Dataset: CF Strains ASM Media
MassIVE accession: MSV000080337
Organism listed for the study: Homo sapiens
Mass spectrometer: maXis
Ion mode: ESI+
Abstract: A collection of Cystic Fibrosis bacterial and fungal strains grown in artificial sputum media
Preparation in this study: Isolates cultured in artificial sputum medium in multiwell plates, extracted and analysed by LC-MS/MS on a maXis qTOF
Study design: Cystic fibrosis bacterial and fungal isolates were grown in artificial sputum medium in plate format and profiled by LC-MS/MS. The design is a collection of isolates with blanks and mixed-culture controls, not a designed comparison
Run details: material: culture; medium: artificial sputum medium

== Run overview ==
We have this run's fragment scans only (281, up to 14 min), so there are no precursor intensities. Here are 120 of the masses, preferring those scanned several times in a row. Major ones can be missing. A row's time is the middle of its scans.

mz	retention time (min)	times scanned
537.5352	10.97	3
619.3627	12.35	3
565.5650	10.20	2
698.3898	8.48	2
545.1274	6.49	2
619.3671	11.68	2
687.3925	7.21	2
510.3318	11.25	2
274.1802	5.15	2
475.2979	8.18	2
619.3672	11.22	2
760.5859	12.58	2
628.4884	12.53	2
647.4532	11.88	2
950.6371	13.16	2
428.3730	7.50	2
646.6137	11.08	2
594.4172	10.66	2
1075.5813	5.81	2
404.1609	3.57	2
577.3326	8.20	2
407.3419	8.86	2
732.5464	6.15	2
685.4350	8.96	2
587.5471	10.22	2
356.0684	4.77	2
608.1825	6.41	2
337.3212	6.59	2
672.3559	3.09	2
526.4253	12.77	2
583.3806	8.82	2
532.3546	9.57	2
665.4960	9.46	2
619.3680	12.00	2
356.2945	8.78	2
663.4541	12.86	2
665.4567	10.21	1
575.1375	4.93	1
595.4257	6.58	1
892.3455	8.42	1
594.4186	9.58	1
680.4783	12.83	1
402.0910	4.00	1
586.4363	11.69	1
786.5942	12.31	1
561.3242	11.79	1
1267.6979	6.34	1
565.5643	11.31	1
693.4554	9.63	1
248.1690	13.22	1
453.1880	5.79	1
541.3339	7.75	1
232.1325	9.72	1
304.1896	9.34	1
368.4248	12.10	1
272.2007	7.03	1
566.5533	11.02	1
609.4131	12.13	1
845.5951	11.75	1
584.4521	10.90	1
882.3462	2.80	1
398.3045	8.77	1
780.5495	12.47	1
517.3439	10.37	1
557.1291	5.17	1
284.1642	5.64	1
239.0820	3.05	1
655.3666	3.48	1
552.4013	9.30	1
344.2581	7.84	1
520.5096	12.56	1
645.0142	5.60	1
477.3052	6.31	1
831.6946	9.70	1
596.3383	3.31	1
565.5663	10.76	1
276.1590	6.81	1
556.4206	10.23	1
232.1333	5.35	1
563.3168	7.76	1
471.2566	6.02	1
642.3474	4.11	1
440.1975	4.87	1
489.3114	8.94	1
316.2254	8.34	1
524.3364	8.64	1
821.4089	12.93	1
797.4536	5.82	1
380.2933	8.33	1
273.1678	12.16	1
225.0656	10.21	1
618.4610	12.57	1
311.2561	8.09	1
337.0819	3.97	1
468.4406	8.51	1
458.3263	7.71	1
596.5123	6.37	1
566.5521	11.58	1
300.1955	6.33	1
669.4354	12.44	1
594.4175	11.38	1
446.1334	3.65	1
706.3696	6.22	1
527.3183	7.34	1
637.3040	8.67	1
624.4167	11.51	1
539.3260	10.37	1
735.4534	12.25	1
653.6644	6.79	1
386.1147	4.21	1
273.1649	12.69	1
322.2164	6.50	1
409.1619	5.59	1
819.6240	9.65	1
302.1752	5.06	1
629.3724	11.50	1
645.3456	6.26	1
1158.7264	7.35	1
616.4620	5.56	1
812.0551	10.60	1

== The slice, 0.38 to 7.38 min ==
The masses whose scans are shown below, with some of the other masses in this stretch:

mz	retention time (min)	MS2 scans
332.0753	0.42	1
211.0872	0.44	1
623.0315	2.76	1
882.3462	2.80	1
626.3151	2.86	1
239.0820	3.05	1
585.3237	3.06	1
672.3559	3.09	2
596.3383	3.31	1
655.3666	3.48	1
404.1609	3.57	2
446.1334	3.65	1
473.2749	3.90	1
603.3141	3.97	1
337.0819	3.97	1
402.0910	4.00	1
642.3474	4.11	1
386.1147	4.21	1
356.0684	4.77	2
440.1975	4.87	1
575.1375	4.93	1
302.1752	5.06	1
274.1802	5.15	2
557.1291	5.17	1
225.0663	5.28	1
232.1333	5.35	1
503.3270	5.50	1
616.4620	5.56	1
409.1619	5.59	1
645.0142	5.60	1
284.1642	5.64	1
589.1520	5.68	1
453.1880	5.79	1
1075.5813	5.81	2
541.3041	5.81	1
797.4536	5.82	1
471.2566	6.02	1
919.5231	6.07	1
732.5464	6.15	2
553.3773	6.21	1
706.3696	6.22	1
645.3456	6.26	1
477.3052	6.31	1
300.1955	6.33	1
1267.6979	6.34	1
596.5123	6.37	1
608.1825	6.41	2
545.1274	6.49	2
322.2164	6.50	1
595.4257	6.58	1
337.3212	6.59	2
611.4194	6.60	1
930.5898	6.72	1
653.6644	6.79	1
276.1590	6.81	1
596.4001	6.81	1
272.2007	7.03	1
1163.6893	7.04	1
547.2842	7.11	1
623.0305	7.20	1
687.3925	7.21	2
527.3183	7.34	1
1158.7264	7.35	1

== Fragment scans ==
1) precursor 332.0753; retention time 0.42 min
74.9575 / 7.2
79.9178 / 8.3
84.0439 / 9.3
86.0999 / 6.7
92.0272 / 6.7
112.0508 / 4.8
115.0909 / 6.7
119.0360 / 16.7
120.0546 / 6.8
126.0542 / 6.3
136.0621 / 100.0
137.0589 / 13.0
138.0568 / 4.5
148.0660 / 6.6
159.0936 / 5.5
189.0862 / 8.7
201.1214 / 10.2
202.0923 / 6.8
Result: [M+H]+ of C10H14N5O6P; best candidate, uncertain: Deoxyadenosine monophosphate, Nc1ncnc2c1ncn2C1CC(O)C(COP(=O)(O)O)O1. Class: Purine nucleotides.
Possible structures for C10H14N5O6P [M+H]+ (probability): Deoxyadenosine monophosphate, Nc1ncnc2c1ncn2C1CC(O)C(COP(=O)(O)O)O1: 50%; Nc1ncnc2c1ncn2C1CC(OP(=O)(O)O)C(CO)O1: 7%; Nc1ncnc2c1ncn2C1OC(COP(=O)(O)O)CC1O: 5%; oxetanocin A 4-(dihydrogen phosphate), Nc1ncnc2c1ncn2C1OC(COP(=O)(O)O)C1CO: 4%; other: 34%
Peak assignments: 84.0439: C4H6NO+; 112.0508: C4H6N3O+; 120.0546: C6H6N3+; 126.0542: C6H8NO2+; 202.0923: C6H12N5O3+ loss of C4H3O3P

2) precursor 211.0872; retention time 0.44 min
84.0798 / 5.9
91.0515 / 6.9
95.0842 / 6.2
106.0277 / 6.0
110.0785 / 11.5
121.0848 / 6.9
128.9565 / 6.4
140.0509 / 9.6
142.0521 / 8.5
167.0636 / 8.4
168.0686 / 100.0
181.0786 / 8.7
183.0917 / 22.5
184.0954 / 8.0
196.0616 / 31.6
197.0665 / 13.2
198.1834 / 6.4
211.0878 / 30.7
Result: Ion formula probably C13H11N2O+. This spectrum alone may not be enough to confirm it.
Possible structures for C13H10N2O [M+H]+ (probability): Pyocyanin, C[n+]1c2ccccc2nc2c([O-])cccc21: 49%; other: 51%
Peak assignments: 106.0277: C6H4NO+ loss of C7H7N; 183.0917: C12H11N2+ loss of CO; 211.0878: precursor

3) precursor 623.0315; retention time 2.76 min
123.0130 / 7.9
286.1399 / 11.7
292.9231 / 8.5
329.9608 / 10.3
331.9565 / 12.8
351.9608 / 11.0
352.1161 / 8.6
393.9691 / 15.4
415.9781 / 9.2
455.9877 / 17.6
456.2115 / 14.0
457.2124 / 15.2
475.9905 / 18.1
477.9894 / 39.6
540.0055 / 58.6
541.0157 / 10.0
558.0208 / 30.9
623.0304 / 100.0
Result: No annotation.

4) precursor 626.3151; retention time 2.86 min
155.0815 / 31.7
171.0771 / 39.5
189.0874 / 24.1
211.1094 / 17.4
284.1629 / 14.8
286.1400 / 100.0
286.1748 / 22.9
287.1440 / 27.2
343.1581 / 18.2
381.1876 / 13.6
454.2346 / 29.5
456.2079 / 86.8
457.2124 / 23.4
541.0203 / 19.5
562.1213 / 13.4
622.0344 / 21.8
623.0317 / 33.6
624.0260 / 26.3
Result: Ion formula probably C27H44N7O10+. This spectrum alone may not be enough to confirm it.
Possible structures for C27H43N7O10 [M+H]+ (probability): CC(C)C(N)C(=O)NCC(=O)N1CCCC1C(=O)N1CC(O)CC1C(=O)NCC(=O)N1CCCC1C(=O)NC(CO)C(=O)O (in silico): 11%; other: 89%
Peak assignments: 155.0815: C7H11N2O2+; 171.0771: C7H11N2O3+; 211.1094: C10H15N2O3+; 454.2346: C25H32N3O5+

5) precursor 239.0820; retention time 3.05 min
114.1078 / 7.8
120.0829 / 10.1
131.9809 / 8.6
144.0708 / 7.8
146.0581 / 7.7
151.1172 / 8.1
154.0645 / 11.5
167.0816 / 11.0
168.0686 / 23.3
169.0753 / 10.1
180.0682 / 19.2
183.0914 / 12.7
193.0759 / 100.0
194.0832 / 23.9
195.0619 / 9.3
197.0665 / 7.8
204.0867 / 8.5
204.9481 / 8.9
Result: Ion C14H11N2O2+, likely [M+H]+ of C14H10N2O2; structure open.
Peak assignments: 154.0645: C11H8N+ loss of C3H3NO2; 169.0753: C11H9N2+ loss of C3H2O2; 183.0914: C12H11N2+ loss of C2O2; 193.0759: C13H9N2+ loss of CH2O2

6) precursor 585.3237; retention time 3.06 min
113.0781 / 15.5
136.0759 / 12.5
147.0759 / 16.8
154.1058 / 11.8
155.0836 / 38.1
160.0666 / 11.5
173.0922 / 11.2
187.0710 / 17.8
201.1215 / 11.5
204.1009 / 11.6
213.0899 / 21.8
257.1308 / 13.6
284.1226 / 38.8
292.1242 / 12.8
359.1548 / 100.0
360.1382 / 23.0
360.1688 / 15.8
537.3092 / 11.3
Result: Low-mass fragments fit 147.0759 C5H11N2O3+.

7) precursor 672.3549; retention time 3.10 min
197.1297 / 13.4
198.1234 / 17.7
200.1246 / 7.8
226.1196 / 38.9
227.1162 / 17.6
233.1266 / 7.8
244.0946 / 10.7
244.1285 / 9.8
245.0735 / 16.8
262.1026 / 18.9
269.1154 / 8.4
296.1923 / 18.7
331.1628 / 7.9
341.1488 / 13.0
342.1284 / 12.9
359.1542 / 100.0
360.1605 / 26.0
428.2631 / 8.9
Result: Unassigned.

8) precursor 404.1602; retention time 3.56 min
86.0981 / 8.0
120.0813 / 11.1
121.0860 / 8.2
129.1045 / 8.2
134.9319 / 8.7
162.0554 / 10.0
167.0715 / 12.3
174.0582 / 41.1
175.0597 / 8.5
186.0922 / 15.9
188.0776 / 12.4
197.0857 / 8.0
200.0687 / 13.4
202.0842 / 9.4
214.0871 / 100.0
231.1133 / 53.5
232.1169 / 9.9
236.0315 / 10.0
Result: Low-mass fragments fit 121.0860 C5H13O3+, 120.0813 C8H10N+.

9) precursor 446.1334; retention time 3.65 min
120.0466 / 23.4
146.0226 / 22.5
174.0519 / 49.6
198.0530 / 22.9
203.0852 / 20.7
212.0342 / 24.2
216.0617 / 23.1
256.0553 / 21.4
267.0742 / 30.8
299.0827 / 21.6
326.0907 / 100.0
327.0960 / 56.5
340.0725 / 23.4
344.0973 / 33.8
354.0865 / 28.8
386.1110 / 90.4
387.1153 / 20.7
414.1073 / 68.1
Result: Ion formula probably C24H20N3O6+. A better scan would help confirm this.
Possible structures for C24H19N3O6 [M+H]+ (probability): COC(=O)C(=O)c1c(C(=O)OC)nc2[nH]n(-c3ccccc3)c(=O)c2c1Cc1ccccc1: 10%; Lycogarbin-A, COC(=O)c1[nH]c(C(=O)OC)c(-c2c[nH]c3ccc(O)cc23)c1-c1c[nH]c2ccc(O)cc12: 8%; COC(=O)c1ccccc1Nc1cc2c(cc1Nc1ccccc1C(=O)OC)C(=O)NC2=O: 3%; other: 79%
Peak assignments: 174.0519: C5H8N3O4+; 203.0852: C16H11+; 216.0617: C7H10N3O5+; 256.0553: C9H10N3O6+ loss of C15H10; 299.0827: C19H11N2O2+ loss of C5H9NO4; 326.0907: C20H12N3O2+ loss of C4H8O4; 327.0960: C17H15N2O5+ loss of C7H5NO; 354.0865: C21H12N3O3+ loss of C3H8O3; 386.1110: C22H16N3O4+ loss of C2H4O2; 414.1073: C23H16N3O5+ loss of CH4O

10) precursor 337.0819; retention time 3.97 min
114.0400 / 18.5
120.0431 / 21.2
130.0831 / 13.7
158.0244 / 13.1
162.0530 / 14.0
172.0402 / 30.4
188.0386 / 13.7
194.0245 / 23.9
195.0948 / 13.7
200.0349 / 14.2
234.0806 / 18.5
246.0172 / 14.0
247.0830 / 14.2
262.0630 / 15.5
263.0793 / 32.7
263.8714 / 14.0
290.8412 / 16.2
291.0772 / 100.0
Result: Ion C18H13N2O5+, likely [M+H]+ of C18H12N2O5; structure open.

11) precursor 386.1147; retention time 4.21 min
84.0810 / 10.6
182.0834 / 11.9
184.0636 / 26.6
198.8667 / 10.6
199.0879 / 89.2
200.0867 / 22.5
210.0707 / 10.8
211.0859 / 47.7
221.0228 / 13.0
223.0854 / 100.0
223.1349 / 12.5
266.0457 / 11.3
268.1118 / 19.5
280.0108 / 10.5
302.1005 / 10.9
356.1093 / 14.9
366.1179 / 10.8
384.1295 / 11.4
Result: Low-mass fragments fit 84.0810 C5H10N+.

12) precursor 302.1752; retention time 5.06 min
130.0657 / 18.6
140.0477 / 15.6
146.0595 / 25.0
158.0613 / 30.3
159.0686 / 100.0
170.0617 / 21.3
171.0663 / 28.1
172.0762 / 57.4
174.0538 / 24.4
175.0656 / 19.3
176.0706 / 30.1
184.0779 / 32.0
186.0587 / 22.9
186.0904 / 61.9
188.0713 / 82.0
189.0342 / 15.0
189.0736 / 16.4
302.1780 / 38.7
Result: Ion C18H24NO3+, likely [M+H]+ of C18H23NO3; structure open. Class: Quinolines and derivatives.
Peak assignments: 130.0657: C9H8N+ loss of C9H16O3; 146.0595: C9H8NO+ loss of C9H16O2; 158.0613: C10H8NO+ loss of C8H16O2; 172.0762: C11H10NO+ loss of C7H14O2; 174.0538: C10H8NO2+ loss of C8H16O; 176.0706: C10H10NO2+ loss of C8H14O; 186.0904: C12H12NO+ loss of C6H12O2; 188.0713: C11H10NO2+ loss of C7H14O; 302.1780: precursor

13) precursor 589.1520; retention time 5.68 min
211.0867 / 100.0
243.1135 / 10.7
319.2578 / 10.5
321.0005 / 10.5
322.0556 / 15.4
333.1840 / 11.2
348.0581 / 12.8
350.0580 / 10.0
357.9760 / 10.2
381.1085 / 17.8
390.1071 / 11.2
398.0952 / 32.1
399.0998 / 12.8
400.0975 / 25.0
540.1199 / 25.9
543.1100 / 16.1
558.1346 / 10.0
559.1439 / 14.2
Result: Losses from the precursor: CH2O to 559.1439, C2H6O to 543.1100.

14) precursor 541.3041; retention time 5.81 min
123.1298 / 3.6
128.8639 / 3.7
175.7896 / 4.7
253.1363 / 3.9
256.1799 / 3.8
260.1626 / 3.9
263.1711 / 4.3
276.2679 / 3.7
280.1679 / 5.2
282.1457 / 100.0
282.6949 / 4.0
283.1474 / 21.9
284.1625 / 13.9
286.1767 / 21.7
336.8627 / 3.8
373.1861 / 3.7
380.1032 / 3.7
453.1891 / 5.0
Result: Tentatively 2-heptyl-3-hydroxy-4(1H)-Quinolone, CCCCCCCc1nc2ccccc2c(O)c1O or a related isomer (C16H21NO2, [2M+Na]+). Another ion of the same compound would help confirm this.
Peak assignments: 263.1711: C13H24N2NaO2+; 282.1457: C16H21NNaO2+; 286.1767: C16H25NNaO2+

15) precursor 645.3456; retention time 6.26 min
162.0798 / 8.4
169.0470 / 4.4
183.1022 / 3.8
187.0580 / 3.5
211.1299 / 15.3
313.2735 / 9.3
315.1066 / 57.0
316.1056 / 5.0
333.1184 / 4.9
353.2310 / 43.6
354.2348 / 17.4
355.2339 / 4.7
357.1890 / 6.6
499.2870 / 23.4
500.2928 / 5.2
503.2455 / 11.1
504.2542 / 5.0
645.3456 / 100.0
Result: Ion C30H54NaO13+, likely [M+Na]+ of C30H54O13; structure open.
Possible structures for C30H54O13 [M+Na]+ (probability): CCCCCCCC(CC(=O)OC(CCCCC)CC(=O)O)OC1OC(C)C(O)C(O)C1OC1OC(C)C(O)C(O)C1O: 33%; CCCCCCC(CC(=O)O)OC(=O)CC(CCCCCC)OC1OC(C)C(O)C(O)C1OC1OC(C)C(O)C(O)C1O: 3%; other: 64%
Peak assignments: 169.0470: C6H10NaO4+; 183.1022: C10H15O3+; 187.0580: C6H12NaO5+; 211.1299: C10H20NaO3+; 313.2735: C19H37O3+; 499.2870: C24H44NaO9+ loss of C6H10O4; 645.3456: precursor

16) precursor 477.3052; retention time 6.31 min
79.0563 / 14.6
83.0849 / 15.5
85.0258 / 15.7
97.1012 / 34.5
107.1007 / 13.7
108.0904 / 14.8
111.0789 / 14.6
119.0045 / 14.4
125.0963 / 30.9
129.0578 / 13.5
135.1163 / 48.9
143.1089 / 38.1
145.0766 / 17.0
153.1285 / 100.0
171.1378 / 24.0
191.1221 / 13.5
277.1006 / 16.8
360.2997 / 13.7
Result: Ion C24H45O9+, likely [M+H]+ of C24H44O9; structure open. Much of the strong signal is not assigned to this ion.

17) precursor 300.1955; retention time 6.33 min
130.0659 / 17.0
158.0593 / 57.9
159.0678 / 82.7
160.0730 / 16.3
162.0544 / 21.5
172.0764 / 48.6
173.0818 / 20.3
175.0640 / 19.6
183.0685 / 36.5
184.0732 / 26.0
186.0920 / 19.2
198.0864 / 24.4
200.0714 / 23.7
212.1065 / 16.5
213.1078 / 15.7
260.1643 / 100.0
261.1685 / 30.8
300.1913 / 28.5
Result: Ion C19H26NO2+, likely [M+H]+ of C19H25NO2; structure open.
Peak assignments: 130.0659: C9H8N+ loss of C10H18O2; 158.0593: C10H8NO+ loss of C9H18O; 162.0544: C9H8NO2+ loss of C10H18; 172.0764: C11H10NO+ loss of C8H16O; 186.0920: C12H12NO+ loss of C7H14O; 200.0714: C12H10NO2+ loss of C7H16; 212.1065: C14H14NO+ loss of C5H12O; 260.1643: C16H22NO2+ loss of C3H4

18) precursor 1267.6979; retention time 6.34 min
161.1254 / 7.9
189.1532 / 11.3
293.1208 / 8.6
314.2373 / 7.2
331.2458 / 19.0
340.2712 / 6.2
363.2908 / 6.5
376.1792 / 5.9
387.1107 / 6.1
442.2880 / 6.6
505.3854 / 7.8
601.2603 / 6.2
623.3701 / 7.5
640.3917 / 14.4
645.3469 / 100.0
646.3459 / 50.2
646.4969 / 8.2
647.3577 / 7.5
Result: Appears at about the same time as scan 15, and together they fit one molecule, C30H54O13, as [M+Na]+ there and [2M+Na]+ here. The ion is then C60H108NaO26+.

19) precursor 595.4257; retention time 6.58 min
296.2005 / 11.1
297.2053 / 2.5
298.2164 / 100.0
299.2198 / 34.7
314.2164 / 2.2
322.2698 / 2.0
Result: Ion formula probably C40H55N2O2+. Class: Quinolines and derivatives.
Peak assignments: 296.2005: C20H26NO+; 298.2164: C20H28NO+

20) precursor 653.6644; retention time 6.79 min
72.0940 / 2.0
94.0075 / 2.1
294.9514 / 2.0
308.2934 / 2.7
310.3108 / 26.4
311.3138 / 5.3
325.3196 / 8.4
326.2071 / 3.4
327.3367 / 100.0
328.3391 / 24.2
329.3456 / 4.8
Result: Ion formula probably C40H85N4O2+.
Peak assignments: 310.3108: C20H40NO+; 325.3196: C20H41N2O+; 327.3367: C20H43N2O+

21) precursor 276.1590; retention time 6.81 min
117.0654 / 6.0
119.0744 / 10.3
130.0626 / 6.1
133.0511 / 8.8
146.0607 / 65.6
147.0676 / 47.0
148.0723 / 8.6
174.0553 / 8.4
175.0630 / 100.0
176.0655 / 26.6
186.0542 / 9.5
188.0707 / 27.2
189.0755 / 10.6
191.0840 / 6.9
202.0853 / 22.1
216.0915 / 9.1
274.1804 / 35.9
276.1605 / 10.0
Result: Ion C16H22NO3+, likely [M+H]+ of C16H21NO3; structure open.
Possible structures for C16H21NO3 [M+H]+ (probability): 3-hydroxy-2-(7-hydroxyheptyl)-1H-quinolin-4-one, OCCCCCCCc1nc2ccccc2c(O)c1O (in silico): 8%; CCCC(O)CCCc1nc2ccccc2c(O)c1O (in silico): 6%; other: 86%
Peak assignments: 146.0607: C9H8NO+ loss of C7H14O2; 174.0553: C10H8NO2+ loss of C6H14O; 188.0707: C11H10NO2+ loss of C5H12O; 191.0840: C15H11+; 202.0853: C12H12NO2+ loss of C4H10O; 276.1605: precursor

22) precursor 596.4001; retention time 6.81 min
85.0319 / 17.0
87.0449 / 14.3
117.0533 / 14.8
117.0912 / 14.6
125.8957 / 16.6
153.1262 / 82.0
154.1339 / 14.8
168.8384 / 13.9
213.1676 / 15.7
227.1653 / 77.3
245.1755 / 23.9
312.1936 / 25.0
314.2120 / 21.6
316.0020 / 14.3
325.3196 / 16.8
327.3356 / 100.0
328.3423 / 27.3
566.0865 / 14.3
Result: Low-mass fragments fit 117.0533 C5H9O3+, 87.0449 C4H7O2+.

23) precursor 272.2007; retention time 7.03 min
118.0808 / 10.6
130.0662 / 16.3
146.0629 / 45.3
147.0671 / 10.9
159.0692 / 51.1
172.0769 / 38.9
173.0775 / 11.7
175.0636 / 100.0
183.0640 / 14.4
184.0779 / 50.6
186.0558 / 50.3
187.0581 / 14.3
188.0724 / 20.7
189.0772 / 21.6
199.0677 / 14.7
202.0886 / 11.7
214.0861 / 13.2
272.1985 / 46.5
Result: Ion C18H26NO+, likely [M+H]+ of C18H25NO; structure open. Much of the strong signal is not assigned to this ion.

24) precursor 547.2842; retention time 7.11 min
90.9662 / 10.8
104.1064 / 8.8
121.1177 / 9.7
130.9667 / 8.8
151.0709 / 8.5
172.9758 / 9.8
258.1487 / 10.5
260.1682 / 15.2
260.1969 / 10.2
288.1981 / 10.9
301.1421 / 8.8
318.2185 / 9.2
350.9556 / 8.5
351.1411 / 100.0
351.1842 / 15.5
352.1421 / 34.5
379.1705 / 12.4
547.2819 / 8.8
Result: Low-mass fragments fit 104.1064 C5H14NO+.

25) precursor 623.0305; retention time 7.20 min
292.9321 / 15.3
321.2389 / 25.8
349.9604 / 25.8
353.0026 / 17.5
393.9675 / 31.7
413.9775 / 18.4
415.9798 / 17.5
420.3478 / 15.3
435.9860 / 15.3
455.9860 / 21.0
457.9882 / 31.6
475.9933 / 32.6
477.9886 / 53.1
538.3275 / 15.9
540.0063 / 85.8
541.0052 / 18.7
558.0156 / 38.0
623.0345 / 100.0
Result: No annotation.

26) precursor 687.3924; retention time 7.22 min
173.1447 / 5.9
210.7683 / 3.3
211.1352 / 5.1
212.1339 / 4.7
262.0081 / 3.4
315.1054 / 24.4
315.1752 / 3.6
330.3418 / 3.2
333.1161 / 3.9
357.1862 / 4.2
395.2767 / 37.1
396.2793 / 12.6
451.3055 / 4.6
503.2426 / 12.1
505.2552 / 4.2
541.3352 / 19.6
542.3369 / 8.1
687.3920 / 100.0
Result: Composition C33H60NaO13+; not identified further.
Peak assignments: 315.1752: C23H23O+; 503.2426: C22H40NaO11+ loss of C11H20O2; 541.3352: C27H50NaO9+ loss of C6H10O4; 687.3920: precursor

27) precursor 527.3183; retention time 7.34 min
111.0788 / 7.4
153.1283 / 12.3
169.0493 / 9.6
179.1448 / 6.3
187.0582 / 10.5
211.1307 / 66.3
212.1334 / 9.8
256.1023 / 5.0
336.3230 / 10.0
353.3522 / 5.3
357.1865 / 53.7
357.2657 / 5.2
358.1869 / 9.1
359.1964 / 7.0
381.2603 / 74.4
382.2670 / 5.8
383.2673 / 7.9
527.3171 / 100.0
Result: Likely Rha-C10-C10, CCCCCCCC(CC(=O)O)OC(=O)CC(CCCCCCC)OC1OC(C)C(O)C(O)C1O or a close isomer (C26H48O9, [M+Na]+). Class: Fatty Acyls.
Peak assignments: 111.0788: C5H12NaO+; 153.1283: C10H17O+; 169.0493: C8H9O4+; 187.0582: C6H12NaO5+; 211.1307: C10H20NaO3+; 357.1865: C16H30NaO7+ loss of C10H18O2; 357.2657: C20H37O5+ loss of C6H11NaO4; 381.2603: C20H38NaO5+ loss of C6H10O4; 527.3171: precursor

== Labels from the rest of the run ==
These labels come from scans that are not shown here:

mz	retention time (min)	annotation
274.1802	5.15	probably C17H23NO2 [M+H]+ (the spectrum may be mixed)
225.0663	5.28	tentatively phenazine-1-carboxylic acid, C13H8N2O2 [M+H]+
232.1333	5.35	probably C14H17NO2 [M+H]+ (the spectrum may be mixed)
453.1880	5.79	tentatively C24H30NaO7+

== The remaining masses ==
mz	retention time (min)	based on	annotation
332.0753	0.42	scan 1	tentatively Deoxyadenosine monophosphate, C10H14N5O6P [M+H]+
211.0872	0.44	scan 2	tentatively C13H11N2O+
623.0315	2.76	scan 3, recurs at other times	unassigned (perhaps background, or a peak's tail)
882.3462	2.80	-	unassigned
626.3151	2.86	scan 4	tentatively C27H44N7O10+
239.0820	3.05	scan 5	probably C14H10N2O2 [M+H]+
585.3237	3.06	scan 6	unassigned
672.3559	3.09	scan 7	unassigned
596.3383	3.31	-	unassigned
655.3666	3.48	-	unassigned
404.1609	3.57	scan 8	unassigned
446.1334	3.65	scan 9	tentatively C24H20N3O6+
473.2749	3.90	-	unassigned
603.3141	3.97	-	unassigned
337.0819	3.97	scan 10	probably C18H12N2O5 [M+H]+
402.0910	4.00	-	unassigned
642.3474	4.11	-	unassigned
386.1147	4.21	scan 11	unassigned
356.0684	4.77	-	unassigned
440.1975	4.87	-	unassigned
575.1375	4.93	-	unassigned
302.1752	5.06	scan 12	probably C18H23NO3 [M+H]+
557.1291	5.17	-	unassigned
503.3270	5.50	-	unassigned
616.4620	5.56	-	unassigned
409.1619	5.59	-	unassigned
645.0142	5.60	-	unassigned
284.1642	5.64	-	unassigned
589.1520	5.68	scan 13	unassigned
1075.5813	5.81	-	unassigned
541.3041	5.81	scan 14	tentatively 2-heptyl-3-hydroxy-4(1H)-Quinolone or an isomer, C16H21NO2 [2M+Na]+
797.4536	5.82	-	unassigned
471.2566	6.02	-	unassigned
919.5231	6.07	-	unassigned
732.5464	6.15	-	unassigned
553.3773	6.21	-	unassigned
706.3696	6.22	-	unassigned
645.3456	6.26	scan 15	probably C30H54O13 [M+Na]+
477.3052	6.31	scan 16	probably C24H44O9 [M+H]+ (the spectrum may be mixed)
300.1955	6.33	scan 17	probably C19H25NO2 [M+H]+
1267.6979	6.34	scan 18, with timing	probably [2M+Na]+ of the molecule that gives 645.3456 (C30H54O13)
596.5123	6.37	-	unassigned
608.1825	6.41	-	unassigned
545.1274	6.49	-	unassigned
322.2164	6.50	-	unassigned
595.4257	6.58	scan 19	tentatively C40H55N2O2+
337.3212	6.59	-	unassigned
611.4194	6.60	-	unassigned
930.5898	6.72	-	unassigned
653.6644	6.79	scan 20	tentatively C40H85N4O2+
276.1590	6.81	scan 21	probably C16H21NO3 [M+H]+
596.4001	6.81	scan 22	unassigned
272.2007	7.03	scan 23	probably C18H25NO [M+H]+ (the spectrum may be mixed)
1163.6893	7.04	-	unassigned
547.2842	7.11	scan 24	unassigned
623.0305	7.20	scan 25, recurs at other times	unassigned (perhaps background, or a peak's tail)
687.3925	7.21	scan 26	C33H60NaO13+
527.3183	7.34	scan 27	likely Rha-C10-C10 or an isomer, C26H48O9 [M+Na]+
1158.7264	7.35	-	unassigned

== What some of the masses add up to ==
- At 6.26 min, 2 masses probably come from one molecule, C30H54O13: 645.3456 [M+Na]+ and 1267.6979 [2M+Na]+.